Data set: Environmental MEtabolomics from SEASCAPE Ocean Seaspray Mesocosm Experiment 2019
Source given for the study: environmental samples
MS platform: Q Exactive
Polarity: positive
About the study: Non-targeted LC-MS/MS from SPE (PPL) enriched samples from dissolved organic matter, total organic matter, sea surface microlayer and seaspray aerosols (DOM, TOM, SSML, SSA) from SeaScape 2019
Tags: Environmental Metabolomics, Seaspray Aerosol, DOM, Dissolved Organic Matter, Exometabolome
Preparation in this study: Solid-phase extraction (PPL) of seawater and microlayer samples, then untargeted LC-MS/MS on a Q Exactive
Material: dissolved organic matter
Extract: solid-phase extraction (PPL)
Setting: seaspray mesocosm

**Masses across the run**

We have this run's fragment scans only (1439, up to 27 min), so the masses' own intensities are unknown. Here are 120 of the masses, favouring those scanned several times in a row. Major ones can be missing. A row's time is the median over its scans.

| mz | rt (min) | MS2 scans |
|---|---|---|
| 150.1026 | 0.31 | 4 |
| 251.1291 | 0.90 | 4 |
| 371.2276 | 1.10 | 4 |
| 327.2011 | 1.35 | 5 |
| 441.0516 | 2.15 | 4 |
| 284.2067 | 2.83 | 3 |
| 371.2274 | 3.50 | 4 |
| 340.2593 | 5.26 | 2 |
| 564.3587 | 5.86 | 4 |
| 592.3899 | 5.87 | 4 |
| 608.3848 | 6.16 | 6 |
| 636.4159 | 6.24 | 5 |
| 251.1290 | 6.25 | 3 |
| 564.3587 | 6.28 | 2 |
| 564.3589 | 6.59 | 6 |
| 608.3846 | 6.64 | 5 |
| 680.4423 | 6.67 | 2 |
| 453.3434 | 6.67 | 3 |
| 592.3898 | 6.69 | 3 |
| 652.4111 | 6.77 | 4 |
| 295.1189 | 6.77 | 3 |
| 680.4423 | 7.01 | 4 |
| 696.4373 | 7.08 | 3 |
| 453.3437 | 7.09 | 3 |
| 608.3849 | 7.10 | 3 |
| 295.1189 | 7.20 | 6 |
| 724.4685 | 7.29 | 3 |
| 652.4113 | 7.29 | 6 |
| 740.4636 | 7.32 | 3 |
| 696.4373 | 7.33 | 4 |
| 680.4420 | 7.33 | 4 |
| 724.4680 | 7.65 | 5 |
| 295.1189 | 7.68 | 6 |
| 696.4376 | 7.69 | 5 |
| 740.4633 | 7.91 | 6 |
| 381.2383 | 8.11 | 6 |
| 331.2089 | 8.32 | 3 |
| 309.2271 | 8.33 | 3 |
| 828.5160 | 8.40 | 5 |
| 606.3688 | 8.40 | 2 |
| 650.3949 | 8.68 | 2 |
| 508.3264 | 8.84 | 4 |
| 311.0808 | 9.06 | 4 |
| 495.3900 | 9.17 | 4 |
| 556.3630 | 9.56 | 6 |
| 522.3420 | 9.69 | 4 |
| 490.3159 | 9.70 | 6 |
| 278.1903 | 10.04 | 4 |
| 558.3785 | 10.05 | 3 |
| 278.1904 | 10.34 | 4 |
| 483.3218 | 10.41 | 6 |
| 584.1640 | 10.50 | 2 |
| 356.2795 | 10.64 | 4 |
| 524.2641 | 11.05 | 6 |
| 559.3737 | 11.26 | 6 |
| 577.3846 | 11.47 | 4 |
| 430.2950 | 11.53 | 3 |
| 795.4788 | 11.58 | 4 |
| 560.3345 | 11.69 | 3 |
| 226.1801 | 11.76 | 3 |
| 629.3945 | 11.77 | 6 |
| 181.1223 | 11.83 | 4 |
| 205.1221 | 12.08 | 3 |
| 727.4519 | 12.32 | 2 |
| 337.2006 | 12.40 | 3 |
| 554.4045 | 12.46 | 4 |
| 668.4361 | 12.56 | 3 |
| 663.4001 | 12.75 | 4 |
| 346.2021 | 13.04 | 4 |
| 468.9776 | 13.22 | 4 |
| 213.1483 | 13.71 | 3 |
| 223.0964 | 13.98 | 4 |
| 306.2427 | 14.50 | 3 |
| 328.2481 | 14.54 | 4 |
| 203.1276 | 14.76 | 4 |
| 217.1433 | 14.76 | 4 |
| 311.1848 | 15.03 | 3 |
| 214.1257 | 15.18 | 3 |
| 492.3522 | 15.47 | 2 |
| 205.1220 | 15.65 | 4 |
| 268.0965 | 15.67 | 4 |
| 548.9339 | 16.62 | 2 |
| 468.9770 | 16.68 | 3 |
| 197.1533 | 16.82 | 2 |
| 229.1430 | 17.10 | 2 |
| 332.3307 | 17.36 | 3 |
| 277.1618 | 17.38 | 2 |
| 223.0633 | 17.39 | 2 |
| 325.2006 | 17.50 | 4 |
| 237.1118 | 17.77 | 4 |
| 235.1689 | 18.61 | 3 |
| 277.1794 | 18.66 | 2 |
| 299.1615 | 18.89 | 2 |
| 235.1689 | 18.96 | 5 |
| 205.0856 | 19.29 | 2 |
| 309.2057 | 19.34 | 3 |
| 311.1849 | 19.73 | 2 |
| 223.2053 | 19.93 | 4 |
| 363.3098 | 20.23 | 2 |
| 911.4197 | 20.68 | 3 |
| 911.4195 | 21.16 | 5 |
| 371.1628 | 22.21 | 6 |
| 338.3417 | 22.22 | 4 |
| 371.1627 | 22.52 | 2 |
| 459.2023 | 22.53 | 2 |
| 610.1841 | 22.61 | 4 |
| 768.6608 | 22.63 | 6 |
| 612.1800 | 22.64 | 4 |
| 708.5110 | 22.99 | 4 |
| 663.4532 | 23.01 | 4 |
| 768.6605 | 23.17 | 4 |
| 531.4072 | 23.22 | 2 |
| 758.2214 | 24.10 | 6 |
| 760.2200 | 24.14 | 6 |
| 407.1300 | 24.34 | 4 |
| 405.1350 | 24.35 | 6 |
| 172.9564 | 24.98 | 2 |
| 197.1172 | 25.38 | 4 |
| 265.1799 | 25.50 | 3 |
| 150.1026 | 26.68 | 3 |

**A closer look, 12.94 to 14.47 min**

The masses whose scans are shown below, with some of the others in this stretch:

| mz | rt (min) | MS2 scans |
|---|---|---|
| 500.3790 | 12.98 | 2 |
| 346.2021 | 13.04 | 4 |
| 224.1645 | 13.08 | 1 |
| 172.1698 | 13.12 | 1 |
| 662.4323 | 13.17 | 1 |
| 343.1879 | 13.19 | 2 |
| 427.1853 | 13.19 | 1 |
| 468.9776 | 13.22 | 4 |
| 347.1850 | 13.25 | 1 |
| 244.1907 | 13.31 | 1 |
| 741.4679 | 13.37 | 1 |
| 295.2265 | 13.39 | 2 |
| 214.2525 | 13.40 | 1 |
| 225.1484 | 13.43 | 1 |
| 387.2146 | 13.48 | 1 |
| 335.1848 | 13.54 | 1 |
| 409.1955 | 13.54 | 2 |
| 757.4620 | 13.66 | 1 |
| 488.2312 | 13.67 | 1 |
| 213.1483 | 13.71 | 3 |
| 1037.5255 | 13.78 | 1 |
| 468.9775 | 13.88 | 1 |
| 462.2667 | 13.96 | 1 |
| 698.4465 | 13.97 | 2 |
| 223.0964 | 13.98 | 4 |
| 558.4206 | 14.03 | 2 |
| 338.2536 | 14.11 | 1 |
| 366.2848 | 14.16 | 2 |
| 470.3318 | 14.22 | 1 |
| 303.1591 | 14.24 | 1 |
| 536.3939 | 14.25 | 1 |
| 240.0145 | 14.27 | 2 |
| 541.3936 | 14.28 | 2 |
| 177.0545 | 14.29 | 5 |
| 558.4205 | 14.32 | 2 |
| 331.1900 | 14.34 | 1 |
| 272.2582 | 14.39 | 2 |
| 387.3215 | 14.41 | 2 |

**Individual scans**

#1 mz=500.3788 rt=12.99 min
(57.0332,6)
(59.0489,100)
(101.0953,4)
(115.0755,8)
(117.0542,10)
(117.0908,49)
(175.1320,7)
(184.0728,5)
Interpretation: Likely PPG (8), CC(O)COC(C)COC(C)COC(C)COC(C)COC(C)COC(C)COC(C)CO (C24H50O9, [M+NH4]+).
Candidates for C24H50O9 [M+NH4]+, with the chance of each: PPG (8), CC(O)COC(C)COC(C)COC(C)COC(C)COC(C)COC(C)COC(C)CO 71% | CC(O)COC(C)COC(C)COC(C)COCC(C)OCC(C)OCC(C)OCC(C)O 6% | something else 23%
Peak assignments: m/z 175.1320 C9H19O3+ | m/z 117.0908 C6H13O2+ | m/z 117.0542 C5H9O3+ | m/z 115.0755 C6H11O2+ | m/z 101.0953 C6H13O+ | m/z 59.0489 C3H7O+ | m/z 57.0332 C3H5O+

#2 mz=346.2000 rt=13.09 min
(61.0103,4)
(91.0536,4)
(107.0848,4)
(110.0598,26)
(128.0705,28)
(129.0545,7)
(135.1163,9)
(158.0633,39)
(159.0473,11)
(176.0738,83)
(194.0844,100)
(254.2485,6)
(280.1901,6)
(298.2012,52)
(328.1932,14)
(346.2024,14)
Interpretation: Small ions: 135.1163 C10H15+, 129.0545 C6H9O3+, 128.0705 C6H10NO2+, 110.0598 C6H8NO+. No confident formula. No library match.

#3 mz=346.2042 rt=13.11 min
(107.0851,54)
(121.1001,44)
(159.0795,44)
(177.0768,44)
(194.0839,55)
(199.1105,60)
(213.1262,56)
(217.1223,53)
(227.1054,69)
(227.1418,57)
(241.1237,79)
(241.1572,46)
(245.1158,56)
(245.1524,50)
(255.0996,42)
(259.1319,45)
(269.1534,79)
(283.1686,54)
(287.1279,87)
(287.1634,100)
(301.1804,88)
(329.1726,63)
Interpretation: Ion formula probably C17H32NO4S+. A better scan would help confirm this.

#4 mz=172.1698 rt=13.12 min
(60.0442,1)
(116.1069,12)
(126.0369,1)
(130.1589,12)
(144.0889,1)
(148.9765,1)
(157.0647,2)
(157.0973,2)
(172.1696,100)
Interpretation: C10H22NO+; most likely C10H21NO as [M+H]+. No structure assigned.
Candidates for C10H21NO [M+H]+, with the chance of each: N,N-Dibutylacetamide, CCCCN(CCCC)C(C)=O 17% | something else 83%
Peak assignments: m/z 172.1696 C10H22NO+ precursor | m/z 130.1589 C8H20N+ | m/z 116.1069 C6H14NO+ | m/z 60.0442 C2H6NO+

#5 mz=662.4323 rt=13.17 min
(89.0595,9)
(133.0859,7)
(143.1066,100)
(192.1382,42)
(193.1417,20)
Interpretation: The ion is C30H64NO14+.
Peak assignments: m/z 192.1382 C12H18NO+ | m/z 143.1066 C8H15O2+ | m/z 133.0859 C6H13O3+ | m/z 89.0595 C4H9O2+

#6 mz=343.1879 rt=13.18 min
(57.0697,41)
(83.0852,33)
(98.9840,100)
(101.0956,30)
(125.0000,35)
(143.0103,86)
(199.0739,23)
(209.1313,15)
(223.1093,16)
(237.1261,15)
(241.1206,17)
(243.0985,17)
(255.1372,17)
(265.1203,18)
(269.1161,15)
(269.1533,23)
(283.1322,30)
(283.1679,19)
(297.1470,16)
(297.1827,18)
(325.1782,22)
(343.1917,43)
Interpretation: [M+H]+ of C14H31O7P; a weak lead is bis(2-butoxyethyl) 2-hydroxyethyl phosphate, CCCCOCCOP(=O)(OCCO)OCCOCCCC or something close to it. A better scan would help confirm this.
Candidates for C14H31O7P [M+H]+, with the chance of each: bis(2-butoxyethyl) 2-hydroxyethyl phosphate, CCCCOCCOP(=O)(OCCO)OCCOCCCC 18% | CCCCOCCOCCOP(=O)(O)OCCOCCCC (in silico) 3% | something else 79%
Peak assignments: m/z 343.1917 C14H32O7P+ precursor | m/z 325.1782 C14H30O6P+ | m/z 297.1827 C13H30O5P+ | m/z 297.1470 C12H26O6P+ | m/z 265.1203 C11H22O5P+ | m/z 243.0985 C8H20O6P+ | m/z 241.1206 C9H22O5P+ | m/z 223.1093 C9H20O4P+ | m/z 143.0103 C2H8O5P+ | m/z 125.0000 C2H6O4P+ | m/z 101.0956 C6H13O+ | m/z 98.9840 H4O4P+ | m/z 83.0852 C6H11+ | m/z 57.0697 C4H9+

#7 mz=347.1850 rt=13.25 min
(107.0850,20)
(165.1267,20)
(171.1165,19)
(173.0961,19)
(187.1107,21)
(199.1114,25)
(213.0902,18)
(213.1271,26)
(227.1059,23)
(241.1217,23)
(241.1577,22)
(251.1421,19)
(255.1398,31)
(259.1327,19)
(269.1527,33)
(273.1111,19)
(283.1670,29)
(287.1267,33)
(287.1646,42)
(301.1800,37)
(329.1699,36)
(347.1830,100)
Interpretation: The ion is C20H27O5+.
Peak assignments: m/z 347.1830 C20H27O5+ precursor | m/z 301.1800 C19H25O3+ | m/z 287.1646 C18H23O3+ | m/z 287.1267 C17H19O4+ | m/z 273.1111 C16H17O4+ | m/z 269.1527 C18H21O2+ | m/z 259.1327 C16H19O3+ | m/z 251.1421 C18H19O+ | m/z 241.1577 C17H21O+ | m/z 241.1217 C16H17O2+ | m/z 227.1059 C15H15O2+ | m/z 213.1271 C15H17O+ | m/z 213.0902 C14H13O2+ | m/z 199.1114 C14H15O+ | m/z 187.1107 C13H15O+ | m/z 173.0961 C12H13O+ | m/z 171.1165 C13H15+ | m/z 165.1267 C11H17O+ | m/z 107.0850 C8H11+

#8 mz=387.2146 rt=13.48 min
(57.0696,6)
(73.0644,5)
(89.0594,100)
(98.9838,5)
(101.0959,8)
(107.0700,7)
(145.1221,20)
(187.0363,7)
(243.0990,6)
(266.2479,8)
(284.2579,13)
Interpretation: Tentatively bis[2-(2-butoxyethoxy)ethyl] hydrogen phosphate, CCCCOCCOCCOP(=O)(O)OCCOCCOCCCC (C16H35O8P, [M+H]+).
Candidates for C16H35O8P [M+H]+, with the chance of each: bis[2-(2-butoxyethoxy)ethyl] hydrogen phosphate, CCCCOCCOCCOP(=O)(O)OCCOCCOCCCC 66% | something else 34%
Peak assignments: m/z 243.0990 C8H20O6P+ | m/z 187.0363 C4H12O6P+ | m/z 145.1221 C8H17O2+ | m/z 107.0700 C4H11O3+ | m/z 101.0959 C6H13O+ | m/z 98.9838 H4O4P+ | m/z 89.0594 C4H9O2+ | m/z 73.0644 C4H9O+ | m/z 57.0696 C4H9+

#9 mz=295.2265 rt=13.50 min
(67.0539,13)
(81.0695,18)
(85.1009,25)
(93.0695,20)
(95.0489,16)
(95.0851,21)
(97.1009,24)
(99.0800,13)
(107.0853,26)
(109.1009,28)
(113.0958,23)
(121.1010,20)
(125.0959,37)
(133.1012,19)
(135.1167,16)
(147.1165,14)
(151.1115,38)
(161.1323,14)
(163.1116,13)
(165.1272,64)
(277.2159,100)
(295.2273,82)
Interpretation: The ion is C18H31O3+.
Peak assignments: m/z 295.2273 C18H31O3+ precursor | m/z 277.2159 C18H29O2+ | m/z 165.1272 C11H17O+ | m/z 163.1116 C11H15O+ | m/z 161.1323 C12H17+ | m/z 151.1115 C10H15O+ | m/z 147.1165 C11H15+ | m/z 135.1167 C10H15+ | m/z 133.1012 C10H13+ | m/z 125.0959 C8H13O+ | m/z 121.1010 C9H13+ | m/z 113.0958 C7H13O+ | m/z 109.1009 C8H13+ | m/z 107.0853 C8H11+ | m/z 99.0800 C6H11O+ | m/z 97.1009 C7H13+ | m/z 95.0851 C7H11+ | m/z 95.0489 C6H7O+ | m/z 93.0695 C7H9+ | m/z 85.1009 C6H13+ | m/z 81.0695 C6H9+ | m/z 67.0539 C5H7+

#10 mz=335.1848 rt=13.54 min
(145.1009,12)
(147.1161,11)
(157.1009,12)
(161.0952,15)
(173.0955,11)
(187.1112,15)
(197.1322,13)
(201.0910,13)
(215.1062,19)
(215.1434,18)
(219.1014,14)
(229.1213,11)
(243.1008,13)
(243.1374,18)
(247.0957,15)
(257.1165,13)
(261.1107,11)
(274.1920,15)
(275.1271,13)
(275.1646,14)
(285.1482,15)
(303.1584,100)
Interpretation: The ion is C19H27O5+.
Peak assignments: m/z 303.1584 C18H23O4+ | m/z 285.1482 C18H21O3+ | m/z 275.1646 C17H23O3+ | m/z 275.1271 C16H19O4+ | m/z 274.1920 C18H26O2+• | m/z 261.1107 C15H17O4+ | m/z 257.1165 C16H17O3+ | m/z 247.0957 C14H15O4+ | m/z 243.1374 C16H19O2+ | m/z 229.1213 C15H17O2+ | m/z 219.1014 C13H15O3+ | m/z 215.1434 C15H19O+ | m/z 215.1062 C14H15O2+ | m/z 201.0910 C13H13O2+ | m/z 197.1322 C15H17+ | m/z 187.1112 C13H15O+ | m/z 173.0955 C12H13O+ | m/z 161.0952 C11H13O+ | m/z 157.1009 C12H13+ | m/z 147.1161 C11H15+ | m/z 145.1009 C11H13+

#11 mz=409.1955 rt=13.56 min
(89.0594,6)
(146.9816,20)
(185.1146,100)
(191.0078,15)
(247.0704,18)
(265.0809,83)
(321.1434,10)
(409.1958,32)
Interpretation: Comes out with scan 8, and together they fit one molecule, C16H35O8P, as [M+H]+ there and [M+Na]+ here. Tentatively bis[2-(2-butoxyethoxy)ethyl] hydrogen phosphate, CCCCOCCOCCOP(=O)(O)OCCOCCOCCCC (C16H35O8P, [M+Na]+).
Candidates for C16H35O8P [M+Na]+, with the chance of each: bis[2-(2-butoxyethoxy)ethyl] hydrogen phosphate, CCCCOCCOCCOP(=O)(O)OCCOCCOCCCC 69% | something else 31%
Peak assignments: m/z 409.1958 C16H35NaO8P+ precursor | m/z 321.1434 C12H27NaO6P+ | m/z 265.0809 C8H19NaO6P+ | m/z 247.0704 C8H17NaO5P+ | m/z 191.0078 C4H9NaO5P+ | m/z 185.1146 C8H18NaO3+ | m/z 146.9816 C2H5NaO4P+ | m/z 89.0594 C4H9O2+

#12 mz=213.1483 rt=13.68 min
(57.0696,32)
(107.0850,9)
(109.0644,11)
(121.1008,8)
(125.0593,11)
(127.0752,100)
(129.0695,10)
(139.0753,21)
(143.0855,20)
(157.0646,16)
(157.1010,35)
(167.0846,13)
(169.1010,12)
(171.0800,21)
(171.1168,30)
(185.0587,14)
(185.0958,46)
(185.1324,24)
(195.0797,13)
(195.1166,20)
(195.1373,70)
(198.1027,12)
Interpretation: C12H21O3+; most likely C12H20O3 as [M+H]+. No structure assigned.
Peak assignments: m/z 195.1373 C12H19O2+ | m/z 143.0855 C11H11+ | m/z 139.0753 C8H11O2+ | m/z 129.0695 C10H9+ | m/z 127.0752 C7H11O2+ | m/z 125.0593 C7H9O2+ | m/z 121.1008 C9H13+ | m/z 109.0644 C7H9O+ | m/z 107.0850 C8H11+ | m/z 57.0696 C4H9+

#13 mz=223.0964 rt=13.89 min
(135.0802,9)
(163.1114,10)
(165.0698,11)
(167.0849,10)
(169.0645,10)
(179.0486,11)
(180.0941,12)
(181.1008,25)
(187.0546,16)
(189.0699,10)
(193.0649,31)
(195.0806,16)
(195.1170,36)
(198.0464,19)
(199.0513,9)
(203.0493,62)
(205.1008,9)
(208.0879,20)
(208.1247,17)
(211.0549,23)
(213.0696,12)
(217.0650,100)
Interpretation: The ion is C12H15O4+. A better scan would help confirm this.

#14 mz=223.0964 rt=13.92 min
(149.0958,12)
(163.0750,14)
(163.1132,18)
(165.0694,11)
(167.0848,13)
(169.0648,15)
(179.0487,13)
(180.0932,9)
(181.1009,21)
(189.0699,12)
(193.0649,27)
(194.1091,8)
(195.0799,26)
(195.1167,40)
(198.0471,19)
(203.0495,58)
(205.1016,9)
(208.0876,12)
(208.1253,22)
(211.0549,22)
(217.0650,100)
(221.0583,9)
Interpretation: The ion is C12H15O4+. A better scan would help confirm this.

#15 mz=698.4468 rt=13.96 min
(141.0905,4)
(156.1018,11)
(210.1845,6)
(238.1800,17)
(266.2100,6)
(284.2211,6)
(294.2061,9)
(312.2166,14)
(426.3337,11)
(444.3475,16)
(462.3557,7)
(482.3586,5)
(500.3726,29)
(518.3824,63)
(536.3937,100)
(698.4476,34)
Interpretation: Mass differences fit C6H10O5 to 536.3937, C6H12O6 to 518.3824. Formula candidates: C37H64NO11+, score 0.77. Assuming C37H64NO11+: fragment formulas: 536.3937 C31H54NO6+, 518.3824 C31H52NO5+, 500.3726 C31H50NO4+, 462.3557 C28H48NO4+, 444.3475 C28H46NO3+, 312.2166 C17H30NO4+, 294.2061 C17H28NO3+, 284.2211 C16H30NO3+, 266.2100 C16H28NO2+, 238.1800 C14H24NO2+, 210.1845 C13H24NO+, 156.1018 C8H14NO2+, 141.0905 C8H13O2+. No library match.

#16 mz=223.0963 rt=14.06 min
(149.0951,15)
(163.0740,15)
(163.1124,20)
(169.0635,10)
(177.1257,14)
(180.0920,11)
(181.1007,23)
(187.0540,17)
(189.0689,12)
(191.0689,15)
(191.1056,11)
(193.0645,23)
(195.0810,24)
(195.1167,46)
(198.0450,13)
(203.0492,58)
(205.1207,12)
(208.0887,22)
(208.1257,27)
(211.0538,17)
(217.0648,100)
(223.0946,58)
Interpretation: The ion is C12H15O4+. A better scan would help confirm this.

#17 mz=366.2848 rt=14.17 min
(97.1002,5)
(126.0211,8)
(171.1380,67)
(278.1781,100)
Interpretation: Ion formula probably C18H40NO6+. Another ion of the same compound would help confirm this.

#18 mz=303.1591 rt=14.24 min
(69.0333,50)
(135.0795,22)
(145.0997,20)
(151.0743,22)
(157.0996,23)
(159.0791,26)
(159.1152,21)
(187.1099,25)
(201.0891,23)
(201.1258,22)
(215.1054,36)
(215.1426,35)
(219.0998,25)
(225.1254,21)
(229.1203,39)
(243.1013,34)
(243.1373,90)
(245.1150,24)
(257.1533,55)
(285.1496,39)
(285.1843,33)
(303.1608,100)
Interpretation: The ion is C18H23O4+. A better scan would help confirm this.

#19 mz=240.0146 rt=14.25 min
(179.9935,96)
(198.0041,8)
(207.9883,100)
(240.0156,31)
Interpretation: Likely methyl 2-(1,3-benzothiazol-2-ylsulfanyl)acetate, COC(=O)CSc1nc2ccccc2s1 (C10H9NO2S2, [M+H]+).
Candidates for C10H9NO2S2 [M+H]+, with the chance of each: methyl 2-(1,3-benzothiazol-2-ylsulfanyl)acetate, COC(=O)CSc1nc2ccccc2s1 80% | something else 20%
Peak assignments: m/z 240.0156 C10H10NO2S2+ precursor | m/z 207.9883 C9H6NOS2+ | m/z 198.0041 C8H8NOS2+ | m/z 179.9935 C8H6NS2+ (*CSc1nc2ccccc2s1)

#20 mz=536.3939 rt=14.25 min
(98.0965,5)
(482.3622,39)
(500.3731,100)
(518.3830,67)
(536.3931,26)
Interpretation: The ion is C31H54NO6+.
Peak assignments: m/z 536.3931 C31H54NO6+ precursor | m/z 518.3830 C31H52NO5+ | m/z 500.3731 C31H50NO4+ | m/z 482.3622 C31H48NO3+ | m/z 98.0965 C6H12N+

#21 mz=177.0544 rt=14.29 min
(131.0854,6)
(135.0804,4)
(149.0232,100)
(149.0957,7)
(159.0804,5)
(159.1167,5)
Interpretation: Tentatively Monoethyl phthalate, CCOC(=O)c1ccccc1C(=O)O (C10H10O4, [M+H-H2O]+).
Candidates for C10H10O4 [M+H-H2O]+, with the chance of each: Monoethyl phthalate, CCOC(=O)c1ccccc1C(=O)O 65% | something else 35%
Peak assignments: m/z 149.0232 C8H5O3+

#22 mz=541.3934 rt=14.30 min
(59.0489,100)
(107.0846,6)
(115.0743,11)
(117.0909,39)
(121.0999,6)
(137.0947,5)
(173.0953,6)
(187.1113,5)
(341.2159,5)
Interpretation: Likely PPG (9), CC(O)COC(C)COC(C)COC(C)COC(C)COC(C)COC(C)COC(C)COC(C)CO (C27H56O10, [M+H]+).
Candidates for C27H56O10 [M+H]+, with the chance of each: PPG (9), CC(O)COC(C)COC(C)COC(C)COC(C)COC(C)COC(C)COC(C)COC(C)CO 89% | something else 11%
Peak assignments: m/z 341.2159 C15H33O8+ | m/z 187.1113 C13H15O+ | m/z 173.0953 C12H13O+ | m/z 117.0909 C6H13O2+ | m/z 115.0743 C6H11O2+ | m/z 107.0846 C8H11+ | m/z 59.0489 C3H7O+

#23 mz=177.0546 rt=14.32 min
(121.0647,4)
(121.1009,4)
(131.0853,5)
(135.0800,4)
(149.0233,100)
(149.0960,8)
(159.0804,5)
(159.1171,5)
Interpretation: Tentatively Monoethyl phthalate, CCOC(=O)c1ccccc1C(=O)O (C10H10O4, [M+H-H2O]+).
Candidates for C10H10O4 [M+H-H2O]+, with the chance of each: Monoethyl phthalate, CCOC(=O)c1ccccc1C(=O)O 65% | something else 35%
Peak assignments: m/z 149.0233 C8H5O3+ | m/z 121.0647 C8H9O+

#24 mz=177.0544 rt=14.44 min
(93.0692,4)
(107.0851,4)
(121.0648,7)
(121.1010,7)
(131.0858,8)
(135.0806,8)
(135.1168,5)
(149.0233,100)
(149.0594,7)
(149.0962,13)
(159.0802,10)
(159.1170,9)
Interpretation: Tentatively Monoethyl phthalate, CCOC(=O)c1ccccc1C(=O)O (C10H10O4, [M+H-H2O]+).
Candidates for C10H10O4 [M+H-H2O]+, with the chance of each: Monoethyl phthalate, CCOC(=O)c1ccccc1C(=O)O 64% | something else 36%
Peak assignments: m/z 149.0594 C9H9O2+ | m/z 149.0233 C8H5O3+ | m/z 121.0648 C8H9O+ | m/z 93.0692 C7H9+

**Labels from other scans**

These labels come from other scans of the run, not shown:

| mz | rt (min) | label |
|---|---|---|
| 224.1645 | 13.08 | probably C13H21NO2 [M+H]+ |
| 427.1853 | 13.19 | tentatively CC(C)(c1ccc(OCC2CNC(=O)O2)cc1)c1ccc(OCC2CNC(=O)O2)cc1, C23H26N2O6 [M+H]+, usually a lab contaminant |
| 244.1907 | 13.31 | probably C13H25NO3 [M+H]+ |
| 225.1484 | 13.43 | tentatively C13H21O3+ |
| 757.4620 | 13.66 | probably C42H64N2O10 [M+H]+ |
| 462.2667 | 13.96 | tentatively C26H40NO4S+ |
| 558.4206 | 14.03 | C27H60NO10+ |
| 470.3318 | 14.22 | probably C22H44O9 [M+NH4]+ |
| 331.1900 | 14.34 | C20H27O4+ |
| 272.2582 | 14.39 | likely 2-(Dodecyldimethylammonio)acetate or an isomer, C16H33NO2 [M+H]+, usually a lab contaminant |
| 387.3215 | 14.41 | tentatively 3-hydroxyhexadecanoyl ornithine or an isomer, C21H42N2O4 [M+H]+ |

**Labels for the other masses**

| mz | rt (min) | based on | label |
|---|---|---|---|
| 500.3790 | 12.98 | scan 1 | likely PPG (8), C24H50O9 [M+NH4]+, usually a lab contaminant |
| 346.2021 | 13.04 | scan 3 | tentatively C17H32NO4S+ |
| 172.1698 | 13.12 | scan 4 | probably C10H21NO [M+H]+ |
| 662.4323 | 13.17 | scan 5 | C30H64NO14+ |
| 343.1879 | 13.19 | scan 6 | tentatively bis(2-butoxyethyl) 2-hydroxyethyl phosphate or an isomer, C14H31O7P [M+H]+, usually a lab contaminant |
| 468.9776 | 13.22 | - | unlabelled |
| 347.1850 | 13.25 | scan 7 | C20H27O5+ |
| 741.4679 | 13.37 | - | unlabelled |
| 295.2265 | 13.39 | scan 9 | C18H31O3+ |
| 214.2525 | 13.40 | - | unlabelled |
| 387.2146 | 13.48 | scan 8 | tentatively bis[2-(2-butoxyethoxy)ethyl] hydrogen phosphate, C16H35O8P [M+H]+, usually a lab contaminant |
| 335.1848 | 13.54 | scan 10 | C19H27O5+ |
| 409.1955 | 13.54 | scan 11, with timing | probably [M+Na]+ of the molecule that gives 387.2146 (C16H35O8P), usually a lab contaminant |
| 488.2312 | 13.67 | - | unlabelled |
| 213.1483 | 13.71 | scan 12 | probably C12H20O3 [M+H]+ |
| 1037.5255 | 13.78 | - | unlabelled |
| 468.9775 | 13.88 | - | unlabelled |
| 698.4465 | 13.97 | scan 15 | unlabelled |
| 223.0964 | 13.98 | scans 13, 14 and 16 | probably C12H15O4+ |
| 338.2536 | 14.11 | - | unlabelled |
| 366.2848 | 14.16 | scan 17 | tentatively C18H40NO6+ |
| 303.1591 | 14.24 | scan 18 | probably C18H23O4+ |
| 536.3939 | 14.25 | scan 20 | C31H54NO6+ |
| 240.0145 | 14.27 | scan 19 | likely methyl 2-(1,3-benzothiazol-2-ylsulfanyl)acetate, C10H9NO2S2 [M+H]+, usually a lab contaminant |
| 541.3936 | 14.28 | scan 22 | likely PPG (9), C27H56O10 [M+H]+, usually a lab contaminant |
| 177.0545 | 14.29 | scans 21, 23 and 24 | tentatively Monoethyl phthalate, C10H10O4 [M+H-H2O]+, usually a lab contaminant |
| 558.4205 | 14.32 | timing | probably [M+NH4]+ of the molecule that gives 541.3936 (likely PPG (9)), usually a lab contaminant |

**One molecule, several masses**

- At 13.48 min, 2 masses probably come from one molecule, tentatively bis[2-(2-butoxyethoxy)ethyl] hydrogen phosphate (C16H35O8P), usually a lab contaminant: 387.2146 [M+H]+ and 409.1955 [M+Na]+.
- At 14.28 min, 2 masses probably come from one molecule, likely PPG (9) (C27H56O10), usually a lab contaminant: 541.3936 [M+H]+ and 558.4205 [M+NH4]+.